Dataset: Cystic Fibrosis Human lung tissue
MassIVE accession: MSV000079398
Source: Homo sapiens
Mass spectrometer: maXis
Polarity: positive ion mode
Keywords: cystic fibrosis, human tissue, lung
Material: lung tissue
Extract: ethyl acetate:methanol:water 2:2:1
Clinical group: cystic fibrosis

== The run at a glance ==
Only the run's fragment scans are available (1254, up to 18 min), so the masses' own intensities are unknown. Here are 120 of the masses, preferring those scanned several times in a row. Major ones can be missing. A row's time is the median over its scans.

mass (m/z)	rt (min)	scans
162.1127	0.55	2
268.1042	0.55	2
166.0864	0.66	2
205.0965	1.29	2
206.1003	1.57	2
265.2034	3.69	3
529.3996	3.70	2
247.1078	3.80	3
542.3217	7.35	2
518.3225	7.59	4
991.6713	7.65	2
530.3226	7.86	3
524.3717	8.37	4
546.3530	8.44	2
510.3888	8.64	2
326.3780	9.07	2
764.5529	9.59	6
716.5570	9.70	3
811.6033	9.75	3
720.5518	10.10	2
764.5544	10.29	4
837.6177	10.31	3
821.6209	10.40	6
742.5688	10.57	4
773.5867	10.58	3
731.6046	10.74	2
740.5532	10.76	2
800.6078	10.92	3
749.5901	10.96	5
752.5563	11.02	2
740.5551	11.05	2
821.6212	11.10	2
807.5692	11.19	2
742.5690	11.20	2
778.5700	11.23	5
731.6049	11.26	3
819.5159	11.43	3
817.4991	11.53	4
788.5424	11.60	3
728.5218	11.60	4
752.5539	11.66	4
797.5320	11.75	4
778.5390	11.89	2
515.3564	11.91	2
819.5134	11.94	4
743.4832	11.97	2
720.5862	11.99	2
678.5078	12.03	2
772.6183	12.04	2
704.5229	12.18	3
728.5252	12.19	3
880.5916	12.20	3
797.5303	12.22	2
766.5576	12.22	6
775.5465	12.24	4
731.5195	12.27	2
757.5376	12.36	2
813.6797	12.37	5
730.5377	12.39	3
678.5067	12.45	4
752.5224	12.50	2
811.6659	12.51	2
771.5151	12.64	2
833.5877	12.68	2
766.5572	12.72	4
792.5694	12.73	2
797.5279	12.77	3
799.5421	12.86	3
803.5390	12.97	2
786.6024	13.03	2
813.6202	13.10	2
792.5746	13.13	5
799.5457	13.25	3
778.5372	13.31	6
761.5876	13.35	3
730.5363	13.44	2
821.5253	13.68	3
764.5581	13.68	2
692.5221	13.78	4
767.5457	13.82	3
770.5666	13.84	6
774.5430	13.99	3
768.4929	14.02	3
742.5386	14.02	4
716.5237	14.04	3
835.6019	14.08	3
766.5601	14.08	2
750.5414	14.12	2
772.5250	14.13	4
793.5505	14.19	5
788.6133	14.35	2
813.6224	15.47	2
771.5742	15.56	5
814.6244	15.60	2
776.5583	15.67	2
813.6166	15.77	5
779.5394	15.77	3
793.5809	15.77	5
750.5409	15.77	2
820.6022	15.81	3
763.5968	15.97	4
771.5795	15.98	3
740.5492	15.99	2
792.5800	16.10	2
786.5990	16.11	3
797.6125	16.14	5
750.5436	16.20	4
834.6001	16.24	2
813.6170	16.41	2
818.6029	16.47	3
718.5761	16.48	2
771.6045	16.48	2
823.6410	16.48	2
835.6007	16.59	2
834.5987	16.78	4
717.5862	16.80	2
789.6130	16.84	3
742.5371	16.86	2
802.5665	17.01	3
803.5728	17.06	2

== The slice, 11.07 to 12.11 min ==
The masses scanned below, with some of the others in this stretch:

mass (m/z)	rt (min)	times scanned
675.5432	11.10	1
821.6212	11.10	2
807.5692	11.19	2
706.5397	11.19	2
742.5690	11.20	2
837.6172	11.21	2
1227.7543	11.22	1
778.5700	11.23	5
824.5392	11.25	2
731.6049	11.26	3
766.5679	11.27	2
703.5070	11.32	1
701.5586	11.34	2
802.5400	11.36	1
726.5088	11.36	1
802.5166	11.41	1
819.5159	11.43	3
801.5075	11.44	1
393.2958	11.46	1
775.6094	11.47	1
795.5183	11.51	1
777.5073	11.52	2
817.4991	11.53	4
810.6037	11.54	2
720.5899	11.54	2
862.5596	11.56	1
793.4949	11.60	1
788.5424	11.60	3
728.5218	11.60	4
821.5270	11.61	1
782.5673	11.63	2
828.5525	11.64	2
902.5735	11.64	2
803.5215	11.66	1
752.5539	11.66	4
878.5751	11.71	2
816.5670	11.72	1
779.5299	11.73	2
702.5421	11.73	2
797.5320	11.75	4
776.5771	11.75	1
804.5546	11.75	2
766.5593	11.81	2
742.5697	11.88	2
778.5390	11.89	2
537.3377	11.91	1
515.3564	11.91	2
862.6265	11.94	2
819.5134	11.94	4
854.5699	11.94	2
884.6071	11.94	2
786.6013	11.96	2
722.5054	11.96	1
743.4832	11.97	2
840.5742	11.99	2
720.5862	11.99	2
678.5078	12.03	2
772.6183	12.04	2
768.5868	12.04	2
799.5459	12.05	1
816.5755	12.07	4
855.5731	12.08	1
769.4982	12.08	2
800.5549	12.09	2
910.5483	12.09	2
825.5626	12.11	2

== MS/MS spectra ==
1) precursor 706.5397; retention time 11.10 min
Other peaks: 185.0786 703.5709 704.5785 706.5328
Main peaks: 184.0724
Ion C38H77NO8P+, likely [M+H]+ of C38H76NO8P; structure open. Estimated probability 1.00. Likely class: Glycerophospholipids.

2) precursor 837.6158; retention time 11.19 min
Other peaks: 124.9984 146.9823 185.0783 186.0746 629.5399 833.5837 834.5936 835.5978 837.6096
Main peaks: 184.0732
Ion formula probably C47H86N2O8P+. A better scan would help confirm this. Estimated probability 0.58.

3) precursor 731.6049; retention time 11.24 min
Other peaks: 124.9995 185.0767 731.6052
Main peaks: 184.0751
Composition C41H84N2O6P+; not identified further. Estimated probability 0.98. Likely class: Sphingolipids. A better scan would help confirm this.

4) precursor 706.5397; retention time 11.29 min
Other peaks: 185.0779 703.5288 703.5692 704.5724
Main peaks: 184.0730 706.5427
PC 30:0, C38H76NO8P, [M+H]+; phosphatidylcholine by its class-specific fragments.

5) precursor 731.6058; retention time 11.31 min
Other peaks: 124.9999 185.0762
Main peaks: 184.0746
Composition C41H84N2O6P+; not identified further. Estimated probability 1.00. Likely class: Sphingolipids.

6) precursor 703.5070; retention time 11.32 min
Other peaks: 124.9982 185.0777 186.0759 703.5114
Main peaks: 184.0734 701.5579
Probably PC 30:2, C38H72NO8P, as [M+H]+. What was isolated is the M+1 isotope of that ion. Estimated probability 0.74.

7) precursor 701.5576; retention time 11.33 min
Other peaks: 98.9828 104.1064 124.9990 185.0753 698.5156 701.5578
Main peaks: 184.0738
Level 3: SM 34:2;O2 | C39H77N2O6P | [M+H]+.

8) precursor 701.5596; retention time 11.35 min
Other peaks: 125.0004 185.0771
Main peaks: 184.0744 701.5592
Ion C39H78N2O6P+, likely [M+H]+ of C39H77N2O6P; structure open. Estimated probability 0.99. Likely class: Sphingolipids.

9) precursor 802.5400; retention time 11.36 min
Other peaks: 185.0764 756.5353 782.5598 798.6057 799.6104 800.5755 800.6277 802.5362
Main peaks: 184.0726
Fragments are those of a phosphatidylcholine. Mass fits PC 38:8, C46H76NO8P, as [M+H]+.
Annotated peaks: 802.5362 C46H77NO8P+ precursor; 756.5353 C45H75NO6P+ (CH2O2 lost)

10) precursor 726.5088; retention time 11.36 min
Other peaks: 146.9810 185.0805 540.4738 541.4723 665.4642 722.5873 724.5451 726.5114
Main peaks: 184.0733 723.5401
Ion C40H73NO8P+, likely [M+H]+ of C40H72NO8P; structure open. Estimated probability 0.72.
Annotated peaks: 726.5114 C40H73NO8P+ precursor; 541.4723 C33H66O3P+

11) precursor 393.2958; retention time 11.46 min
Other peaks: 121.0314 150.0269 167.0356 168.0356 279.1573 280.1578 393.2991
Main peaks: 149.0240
Ion C22H42NaO4+, likely [M+Na]+ of C22H42O4; structure open.

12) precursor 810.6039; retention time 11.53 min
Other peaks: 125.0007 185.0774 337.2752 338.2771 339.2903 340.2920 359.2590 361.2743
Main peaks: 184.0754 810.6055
Level 3: PC 38:4 | C46H84NO8P | [M+H]+.
Annotated peaks: 810.6055 C46H85NO8P+ precursor; 361.2743 C23H37O3+; 339.2903 C21H39O3+; 337.2752 C21H37O3+

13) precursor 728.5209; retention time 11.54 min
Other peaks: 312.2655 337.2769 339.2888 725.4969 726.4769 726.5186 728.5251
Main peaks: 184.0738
Level 3: PC 32:3 | C40H74NO8P | [M+H]+.
Annotated peaks: 339.2888 C21H39O3+

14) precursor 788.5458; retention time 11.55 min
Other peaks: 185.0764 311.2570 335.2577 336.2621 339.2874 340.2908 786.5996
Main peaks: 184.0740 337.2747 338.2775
Composition C42H79NO10P+; not identified further. Estimated probability 0.98. Likely class: Glycerophospholipids.
Annotated peaks: 339.2874 C21H39O3+; 337.2747 C21H37O3+; 335.2577 C21H35O3+

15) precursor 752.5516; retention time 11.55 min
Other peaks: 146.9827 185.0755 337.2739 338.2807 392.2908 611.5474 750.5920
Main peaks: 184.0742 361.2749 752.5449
Composition C43H79NO7P+; not identified further. Estimated probability 0.93. Likely class: Glycerophospholipids.
Annotated peaks: 361.2749 C23H37O3+; 337.2739 C21H37O3+

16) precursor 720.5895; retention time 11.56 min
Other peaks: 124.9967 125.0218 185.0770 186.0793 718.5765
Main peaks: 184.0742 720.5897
Level 3: PC O-32:0 | C40H82NO7P | [M+H]+.

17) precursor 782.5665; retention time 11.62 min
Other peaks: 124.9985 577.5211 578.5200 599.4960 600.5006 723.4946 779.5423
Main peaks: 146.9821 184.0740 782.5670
Composition C42H82NNaO8P+; not identified further. Estimated probability 0.97. Likely class: Glycerophospholipids.
Annotated peaks: 782.5670 C42H82NNaO8P+ precursor; 723.4946 C39H73NaO8P+ (C3H9N lost)

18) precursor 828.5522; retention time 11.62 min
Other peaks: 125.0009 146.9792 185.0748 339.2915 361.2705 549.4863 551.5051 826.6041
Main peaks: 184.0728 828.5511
Probably PC 40:9, C48H78NO8P, as [M+H]+. Estimated probability 0.81.
Annotated peaks: 828.5511 C48H79NO8P+ precursor; 551.5051 C35H67O4+; 549.4863 C35H65O4+; 361.2705 C23H37O3+; 339.2915 C21H39O3+

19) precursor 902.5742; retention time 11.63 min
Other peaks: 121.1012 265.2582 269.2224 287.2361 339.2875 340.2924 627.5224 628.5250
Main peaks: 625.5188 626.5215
Composition C47H85NO13P+; not identified further. Estimated probability 0.97. Likely class: Glycerophospholipids.
Annotated peaks: 626.5215 C37H73NO4P+; 339.2875 C21H39O3+; 287.2361 C20H31O+; 121.1012 C9H13+

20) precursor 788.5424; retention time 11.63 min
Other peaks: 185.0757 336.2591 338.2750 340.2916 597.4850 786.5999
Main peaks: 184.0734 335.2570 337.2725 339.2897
Composition C42H79NO10P+; not identified further. Estimated probability 0.98. Likely class: Glycerophospholipids.
Annotated peaks: 339.2897 C21H39O3+; 337.2725 C21H37O3+; 335.2570 C21H35O3+

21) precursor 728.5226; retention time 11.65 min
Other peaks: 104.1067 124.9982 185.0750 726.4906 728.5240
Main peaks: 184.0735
phosphatidylcholine; PC 32:3; C40H74NO8P; [M+H]+.

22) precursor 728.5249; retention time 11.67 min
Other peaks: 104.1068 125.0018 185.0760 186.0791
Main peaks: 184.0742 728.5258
PC 32:3, C40H74NO8P, [M+H]+; phosphatidylcholine by its class-specific fragments.

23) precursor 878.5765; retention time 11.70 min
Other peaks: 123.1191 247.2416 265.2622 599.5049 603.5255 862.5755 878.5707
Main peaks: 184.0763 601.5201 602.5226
Composition C45H85NO13P+; not identified further. Estimated probability 0.97. Likely class: Glycerophospholipids.
Annotated peaks: 878.5707 C45H85NO13P+ precursor; 601.5201 C39H69O4+; 599.5049 C39H67O4+; 247.2416 C18H31+

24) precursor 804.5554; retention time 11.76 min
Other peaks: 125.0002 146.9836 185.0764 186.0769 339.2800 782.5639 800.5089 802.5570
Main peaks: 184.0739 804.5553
[M+H]+ of PC 38:7, C46H78NO8P. Estimated probability 0.97.

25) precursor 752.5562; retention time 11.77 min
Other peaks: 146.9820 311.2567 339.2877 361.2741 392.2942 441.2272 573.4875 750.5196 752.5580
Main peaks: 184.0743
Composition C43H79NO7P+; not identified further. Estimated probability 0.93. Likely class: Glycerophospholipids.
Annotated peaks: 752.5580 C43H79NO7P+ precursor; 573.4875 C37H65O4+; 361.2741 C23H37O3+; 339.2877 C21H39O3+; 311.2567 C19H35O3+

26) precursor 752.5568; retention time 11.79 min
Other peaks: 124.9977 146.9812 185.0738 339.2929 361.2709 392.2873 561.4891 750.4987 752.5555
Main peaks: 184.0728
Composition C43H79NO7P+; not identified further. Estimated probability 0.93. Likely class: Glycerophospholipids.
Annotated peaks: 752.5555 C43H79NO7P+ precursor; 561.4891 C36H65O4+; 361.2709 C23H37O3+

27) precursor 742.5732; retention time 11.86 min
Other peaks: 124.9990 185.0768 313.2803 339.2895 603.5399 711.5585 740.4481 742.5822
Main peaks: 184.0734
Lipid: PC O-34:3 (C42H80NO7P, [M+H]+).

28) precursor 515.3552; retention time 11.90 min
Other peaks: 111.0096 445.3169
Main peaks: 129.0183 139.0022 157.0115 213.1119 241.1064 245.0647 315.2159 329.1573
[M+H]+ of C28H50O8, probably Butyryl trihexyl citrate, CCCCCCOC(=O)CC(CC(=O)OCCCCCC)(OC(=O)CCC)C(=O)OCCCCCC. Estimated probability 0.85. Likely class: Carboxylic acids and derivatives.
Annotated peaks: 445.3169 C24H45O7+ from *OC(CC(=O)OCCCCCC)(CC(=O)OCCCCCC)C(=O)OCCCCCC; 329.1573 C16H25O7+; 315.2159 C17H31O5+; 245.0647 C10H13O7+; 241.1064 C12H17O5+; 213.1119 C11H17O4+; 157.0115 C6H5O5+; 129.0183 C5H5O4+
Possible structures for C28H50O8 [M+H]+ (probability): Butyryl trihexyl citrate, CCCCCCOC(=O)CC(CC(=O)OCCCCCC)(OC(=O)CCC)C(=O)OCCCCCC, p=85%; not listed, p=15%

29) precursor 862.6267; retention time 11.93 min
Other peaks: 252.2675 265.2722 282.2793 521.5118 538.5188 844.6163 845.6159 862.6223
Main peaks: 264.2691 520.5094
Hex2Cer 18:1;O2/16:0, C46H87NO13, [M+H]+ (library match). Belongs to dihexosylceramide.
Annotated peaks: 862.6223 C46H88NO13+ precursor; 844.6163 C46H86NO12+ (H2O lost); 538.5188 C34H68NO3+; 520.5094 C34H66NO2+; 282.2793 C18H36NO+; 264.2691 C18H34N+; 252.2675 C17H34N+

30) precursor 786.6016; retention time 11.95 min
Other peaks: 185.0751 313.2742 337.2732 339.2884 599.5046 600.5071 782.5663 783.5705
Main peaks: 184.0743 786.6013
Composition C44H85NO8P+; not identified further. Estimated probability 0.99. Likely class: Glycerophospholipids.
Annotated peaks: 786.6013 C44H85NO8P+ precursor; 339.2884 C21H39O3+; 337.2732 C21H37O3+; 313.2742 C19H37O3+

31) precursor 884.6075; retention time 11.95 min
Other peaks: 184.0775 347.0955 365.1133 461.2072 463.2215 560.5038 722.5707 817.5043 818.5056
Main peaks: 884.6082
Comes out with scan 29, and together they fit one molecule, C46H87NO13, as [M+H]+ there and [M+Na]+ here. So this ion is probably C46H87NNaO13+.

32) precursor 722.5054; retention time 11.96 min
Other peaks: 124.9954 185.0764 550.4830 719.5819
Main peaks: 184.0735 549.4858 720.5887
Ion formula probably C41H73NO7P+.
Annotated peaks: 550.4830 C34H64NO4+; 549.4858 C35H65O4+

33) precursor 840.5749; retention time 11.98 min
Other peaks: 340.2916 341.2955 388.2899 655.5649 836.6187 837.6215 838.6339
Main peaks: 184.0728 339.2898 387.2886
Composition C46H83NO10P+; not identified further. Estimated probability 0.90. Likely class: Glycerophospholipids.
Annotated peaks: 655.5649 C43H75O4+; 387.2886 C25H39O3+; 339.2898 C21H39O3+

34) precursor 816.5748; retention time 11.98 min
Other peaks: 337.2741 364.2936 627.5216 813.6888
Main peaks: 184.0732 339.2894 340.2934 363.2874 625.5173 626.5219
Composition C44H83NO10P+; not identified further. Estimated probability 0.91. Likely class: Glycerophospholipids.
Annotated peaks: 363.2874 C23H39O3+; 339.2894 C21H39O3+; 337.2741 C21H37O3+

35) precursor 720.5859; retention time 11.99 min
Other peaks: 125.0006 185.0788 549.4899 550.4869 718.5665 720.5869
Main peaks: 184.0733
Level 3: PC O-32:0 | C40H82NO7P | [M+H]+.

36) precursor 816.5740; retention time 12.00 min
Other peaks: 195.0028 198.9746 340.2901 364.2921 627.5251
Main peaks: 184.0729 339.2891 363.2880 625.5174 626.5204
Composition C44H83NO10P+; not identified further. Estimated probability 0.91. Likely class: Glycerophospholipids.
Annotated peaks: 363.2880 C23H39O3+; 339.2891 C21H39O3+

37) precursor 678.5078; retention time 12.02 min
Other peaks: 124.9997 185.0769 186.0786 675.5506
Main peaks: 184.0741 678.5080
Lipid: PC 28:0 (C36H72NO8P, [M+H]+).

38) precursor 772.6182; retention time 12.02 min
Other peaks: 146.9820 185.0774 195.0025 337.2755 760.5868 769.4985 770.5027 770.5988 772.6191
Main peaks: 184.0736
Probably PC O-36:2, C44H86NO7P, as [M+H]+. A better scan would help confirm this. Estimated probability 0.72.
Annotated peaks: 772.6191 C44H87NO7P+ precursor; 337.2755 C21H37O3+

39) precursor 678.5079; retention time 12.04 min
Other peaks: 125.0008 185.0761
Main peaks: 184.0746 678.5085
Ion C36H73NO8P+, likely [M+H]+ of C36H72NO8P; structure open. Estimated probability 1.00. Likely class: Glycerophospholipids.

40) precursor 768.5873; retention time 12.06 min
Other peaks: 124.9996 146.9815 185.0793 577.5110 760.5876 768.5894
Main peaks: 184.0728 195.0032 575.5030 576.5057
A weak lead: PC O-36:4, C44H82NO7P, [M+H]+. A better scan would help confirm this. Estimated probability 0.64.
Annotated peaks: 768.5894 C44H83NO7P+ precursor; 576.5057 C33H71NO4P+; 575.5030 C37H67O4+; 195.0032 C5H8O6P+

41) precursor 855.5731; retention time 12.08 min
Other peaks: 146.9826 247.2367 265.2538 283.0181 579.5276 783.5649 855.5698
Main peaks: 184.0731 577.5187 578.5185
A weak lead: PC 42:10, C50H80NO8P, [M+H]+. What was isolated is the M+1 isotope of that ion. Estimated probability 0.55.

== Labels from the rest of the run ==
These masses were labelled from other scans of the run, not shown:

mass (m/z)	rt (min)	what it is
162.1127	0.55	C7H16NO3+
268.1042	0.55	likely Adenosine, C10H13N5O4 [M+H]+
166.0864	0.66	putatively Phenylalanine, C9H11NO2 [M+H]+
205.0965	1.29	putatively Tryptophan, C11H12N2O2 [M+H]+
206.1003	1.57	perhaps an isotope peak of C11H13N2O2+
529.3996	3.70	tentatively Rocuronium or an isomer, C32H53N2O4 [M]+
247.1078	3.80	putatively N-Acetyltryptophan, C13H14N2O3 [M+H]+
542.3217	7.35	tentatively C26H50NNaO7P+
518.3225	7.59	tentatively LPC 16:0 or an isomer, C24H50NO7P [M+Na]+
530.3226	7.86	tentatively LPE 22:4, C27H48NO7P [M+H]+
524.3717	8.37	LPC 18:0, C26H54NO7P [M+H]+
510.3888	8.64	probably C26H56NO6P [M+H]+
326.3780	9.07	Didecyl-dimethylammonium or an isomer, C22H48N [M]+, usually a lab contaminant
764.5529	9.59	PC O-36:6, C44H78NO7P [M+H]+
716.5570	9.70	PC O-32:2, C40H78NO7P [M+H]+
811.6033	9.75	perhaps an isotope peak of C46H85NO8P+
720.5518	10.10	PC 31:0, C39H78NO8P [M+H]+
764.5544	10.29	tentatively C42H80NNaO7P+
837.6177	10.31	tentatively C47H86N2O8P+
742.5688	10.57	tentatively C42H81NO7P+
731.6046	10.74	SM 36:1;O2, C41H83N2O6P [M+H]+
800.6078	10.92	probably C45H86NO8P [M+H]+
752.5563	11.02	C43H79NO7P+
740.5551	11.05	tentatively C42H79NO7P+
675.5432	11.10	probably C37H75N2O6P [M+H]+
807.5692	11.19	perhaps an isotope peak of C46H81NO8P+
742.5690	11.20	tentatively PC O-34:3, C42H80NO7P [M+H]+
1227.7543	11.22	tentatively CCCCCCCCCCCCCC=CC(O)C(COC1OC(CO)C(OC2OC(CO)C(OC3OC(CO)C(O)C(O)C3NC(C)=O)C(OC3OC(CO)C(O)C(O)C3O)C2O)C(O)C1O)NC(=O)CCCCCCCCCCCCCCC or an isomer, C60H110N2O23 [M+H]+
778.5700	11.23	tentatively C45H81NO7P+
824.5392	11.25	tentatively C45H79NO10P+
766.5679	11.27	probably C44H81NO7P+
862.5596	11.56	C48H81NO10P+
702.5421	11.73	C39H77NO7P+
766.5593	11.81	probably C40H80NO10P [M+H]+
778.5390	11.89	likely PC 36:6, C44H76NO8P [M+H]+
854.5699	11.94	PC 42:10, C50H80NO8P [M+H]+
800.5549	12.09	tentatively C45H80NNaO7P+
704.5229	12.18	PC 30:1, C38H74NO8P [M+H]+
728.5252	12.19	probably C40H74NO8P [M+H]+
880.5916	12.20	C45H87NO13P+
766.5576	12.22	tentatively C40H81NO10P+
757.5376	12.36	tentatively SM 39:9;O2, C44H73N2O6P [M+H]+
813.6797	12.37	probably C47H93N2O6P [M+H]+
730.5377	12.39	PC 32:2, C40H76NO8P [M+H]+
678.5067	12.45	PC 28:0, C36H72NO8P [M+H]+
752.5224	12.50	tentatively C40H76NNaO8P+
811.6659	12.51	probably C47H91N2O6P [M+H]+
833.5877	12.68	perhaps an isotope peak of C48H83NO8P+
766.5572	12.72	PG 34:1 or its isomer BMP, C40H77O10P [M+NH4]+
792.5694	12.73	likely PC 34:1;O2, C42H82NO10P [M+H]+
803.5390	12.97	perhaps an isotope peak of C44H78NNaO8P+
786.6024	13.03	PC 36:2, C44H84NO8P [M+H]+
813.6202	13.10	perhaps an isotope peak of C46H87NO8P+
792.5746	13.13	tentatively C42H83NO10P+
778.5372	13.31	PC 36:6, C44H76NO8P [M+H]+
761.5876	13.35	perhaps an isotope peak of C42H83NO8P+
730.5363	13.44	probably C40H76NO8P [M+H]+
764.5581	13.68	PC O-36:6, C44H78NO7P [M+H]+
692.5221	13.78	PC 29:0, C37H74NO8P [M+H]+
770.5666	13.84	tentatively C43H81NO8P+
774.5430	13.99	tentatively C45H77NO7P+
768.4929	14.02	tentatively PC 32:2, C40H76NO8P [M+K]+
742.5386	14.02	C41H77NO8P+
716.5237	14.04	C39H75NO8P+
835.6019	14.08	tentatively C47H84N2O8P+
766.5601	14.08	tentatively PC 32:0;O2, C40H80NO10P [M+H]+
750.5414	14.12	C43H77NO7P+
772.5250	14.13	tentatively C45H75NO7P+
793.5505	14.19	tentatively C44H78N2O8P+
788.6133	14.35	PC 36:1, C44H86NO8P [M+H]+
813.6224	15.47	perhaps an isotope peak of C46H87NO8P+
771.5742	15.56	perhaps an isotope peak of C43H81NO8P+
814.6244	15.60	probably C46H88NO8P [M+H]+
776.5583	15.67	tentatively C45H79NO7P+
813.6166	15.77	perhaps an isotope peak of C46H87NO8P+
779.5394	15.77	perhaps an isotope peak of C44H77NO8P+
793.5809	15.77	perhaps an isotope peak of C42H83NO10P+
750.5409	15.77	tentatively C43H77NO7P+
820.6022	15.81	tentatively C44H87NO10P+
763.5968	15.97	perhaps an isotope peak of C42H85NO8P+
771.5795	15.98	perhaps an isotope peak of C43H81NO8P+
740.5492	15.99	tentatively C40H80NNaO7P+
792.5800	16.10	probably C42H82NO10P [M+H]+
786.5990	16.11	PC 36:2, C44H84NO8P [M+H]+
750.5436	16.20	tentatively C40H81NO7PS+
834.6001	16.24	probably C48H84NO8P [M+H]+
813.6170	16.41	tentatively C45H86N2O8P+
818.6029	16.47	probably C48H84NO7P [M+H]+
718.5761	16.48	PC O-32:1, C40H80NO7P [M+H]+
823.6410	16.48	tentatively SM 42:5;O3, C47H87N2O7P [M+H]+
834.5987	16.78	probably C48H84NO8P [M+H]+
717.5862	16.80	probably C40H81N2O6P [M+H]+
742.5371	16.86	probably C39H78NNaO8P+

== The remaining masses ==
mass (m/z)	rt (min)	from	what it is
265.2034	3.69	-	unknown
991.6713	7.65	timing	probably [2M+H]+ of the molecule that gives 518.3225 (tentatively LPC 16:0 or an isomer)
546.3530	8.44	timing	probably [M+Na]+ of the molecule that gives 524.3717 (LPC 18:0)
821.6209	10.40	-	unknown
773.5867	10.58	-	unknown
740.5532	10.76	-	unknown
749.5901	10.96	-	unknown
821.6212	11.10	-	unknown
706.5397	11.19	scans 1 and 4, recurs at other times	PC 30:0, C38H76NO8P [M+H]+ (perhaps background, or a peak's tail)
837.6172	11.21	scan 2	tentatively C47H86N2O8P+
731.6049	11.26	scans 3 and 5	probably C41H84N2O6P+
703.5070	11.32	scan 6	perhaps an isotope peak of C38H73NO8P+
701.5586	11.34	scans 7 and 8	SM 34:2;O2, C39H77N2O6P [M+H]+
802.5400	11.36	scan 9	PC 38:8, C46H76NO8P [M+H]+
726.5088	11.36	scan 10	probably C40H72NO8P [M+H]+
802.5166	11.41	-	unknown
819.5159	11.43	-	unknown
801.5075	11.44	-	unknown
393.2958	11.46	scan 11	probably C22H42O4 [M+Na]+
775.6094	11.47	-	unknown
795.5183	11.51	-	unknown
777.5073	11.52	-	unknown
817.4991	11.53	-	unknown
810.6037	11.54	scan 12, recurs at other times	PC 38:4, C46H84NO8P [M+H]+ (perhaps background, or a peak's tail)
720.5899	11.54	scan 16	PC O-32:0, C40H82NO7P [M+H]+
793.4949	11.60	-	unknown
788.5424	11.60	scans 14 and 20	C42H79NO10P+
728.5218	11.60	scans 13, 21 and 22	PC 32:3, C40H74NO8P [M+H]+
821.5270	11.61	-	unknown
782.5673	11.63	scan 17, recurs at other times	C42H82NNaO8P+ (perhaps background, or a peak's tail)
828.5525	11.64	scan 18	likely PC 40:9, C48H78NO8P [M+H]+
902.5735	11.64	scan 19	C47H85NO13P+
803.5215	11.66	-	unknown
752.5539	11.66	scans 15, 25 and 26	C43H79NO7P+
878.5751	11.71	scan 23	C45H85NO13P+
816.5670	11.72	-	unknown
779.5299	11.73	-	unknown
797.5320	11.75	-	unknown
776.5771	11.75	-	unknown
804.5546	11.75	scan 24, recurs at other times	PC 38:7, C46H78NO8P [M+H]+ (perhaps background, or a peak's tail)
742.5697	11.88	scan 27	PC O-34:3, C42H80NO7P [M+H]+
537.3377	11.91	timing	probably [M+Na]+ of the molecule that gives 515.3564 (likely Butyryl trihexyl citrate), usually a lab contaminant
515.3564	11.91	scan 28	likely Butyryl trihexyl citrate, C28H50O8 [M+H]+, usually a lab contaminant
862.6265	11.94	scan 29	putatively Hex2Cer 18:1;O2/16:0, C46H87NO13 [M+H]+
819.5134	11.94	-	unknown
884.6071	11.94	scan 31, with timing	probably [M+Na]+ of the molecule that gives 862.6265 (putatively Hex2Cer 18:1;O2/16:0)
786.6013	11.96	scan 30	C44H85NO8P+
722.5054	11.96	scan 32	tentatively C41H73NO7P+
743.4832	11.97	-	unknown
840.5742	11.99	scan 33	C46H83NO10P+
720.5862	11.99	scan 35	PC O-32:0, C40H82NO7P [M+H]+
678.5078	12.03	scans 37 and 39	PC 28:0, C36H72NO8P [M+H]+
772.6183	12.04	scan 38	likely PC O-36:2, C44H86NO7P [M+H]+
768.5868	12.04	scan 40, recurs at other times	tentatively PC O-36:4, C44H82NO7P [M+H]+ (perhaps background, or a peak's tail)
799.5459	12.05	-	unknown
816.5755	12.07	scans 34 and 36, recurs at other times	C44H83NO10P+ (perhaps background, or a peak's tail)
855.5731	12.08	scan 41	perhaps an isotope peak of C50H81NO8P+
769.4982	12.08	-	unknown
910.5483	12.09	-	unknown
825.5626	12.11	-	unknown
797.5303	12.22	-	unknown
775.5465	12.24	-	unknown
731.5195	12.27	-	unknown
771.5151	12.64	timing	probably [M+Na]+ of the molecule that gives 766.5572 (PG 34:1 or its isomer BMP)
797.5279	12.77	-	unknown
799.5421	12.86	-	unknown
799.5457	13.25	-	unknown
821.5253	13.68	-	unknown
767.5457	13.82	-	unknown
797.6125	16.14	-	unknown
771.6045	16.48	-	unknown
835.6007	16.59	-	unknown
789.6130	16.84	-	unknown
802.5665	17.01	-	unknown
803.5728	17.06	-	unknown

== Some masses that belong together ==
- At 7.59 min, 2 masses probably come from one molecule, tentatively LPC 16:0 or an isomer (C24H50NO7P): 518.3225 [M+Na]+ and 991.6713 [2M+H]+.
- At 8.37 min, 2 masses probably come from one molecule, LPC 18:0 (C26H54NO7P): 524.3717 [M+H]+ and 546.3530 [M+Na]+.
- At 11.91 min, 2 masses probably come from one molecule, likely Butyryl trihexyl citrate (C28H50O8), usually a lab contaminant: 515.3564 [M+H]+ and 537.3377 [M+Na]+.
- At 11.94 min, 2 masses probably come from one molecule, putatively Hex2Cer 18:1;O2/16:0 (C46H87NO13): 862.6265 [M+H]+ and 884.6071 [M+Na]+.
- At 12.72 min, 2 masses probably come from one molecule, PG 34:1 or its isomer BMP (C40H77O10P): 766.5572 [M+NH4]+ and 771.5151 [M+Na]+.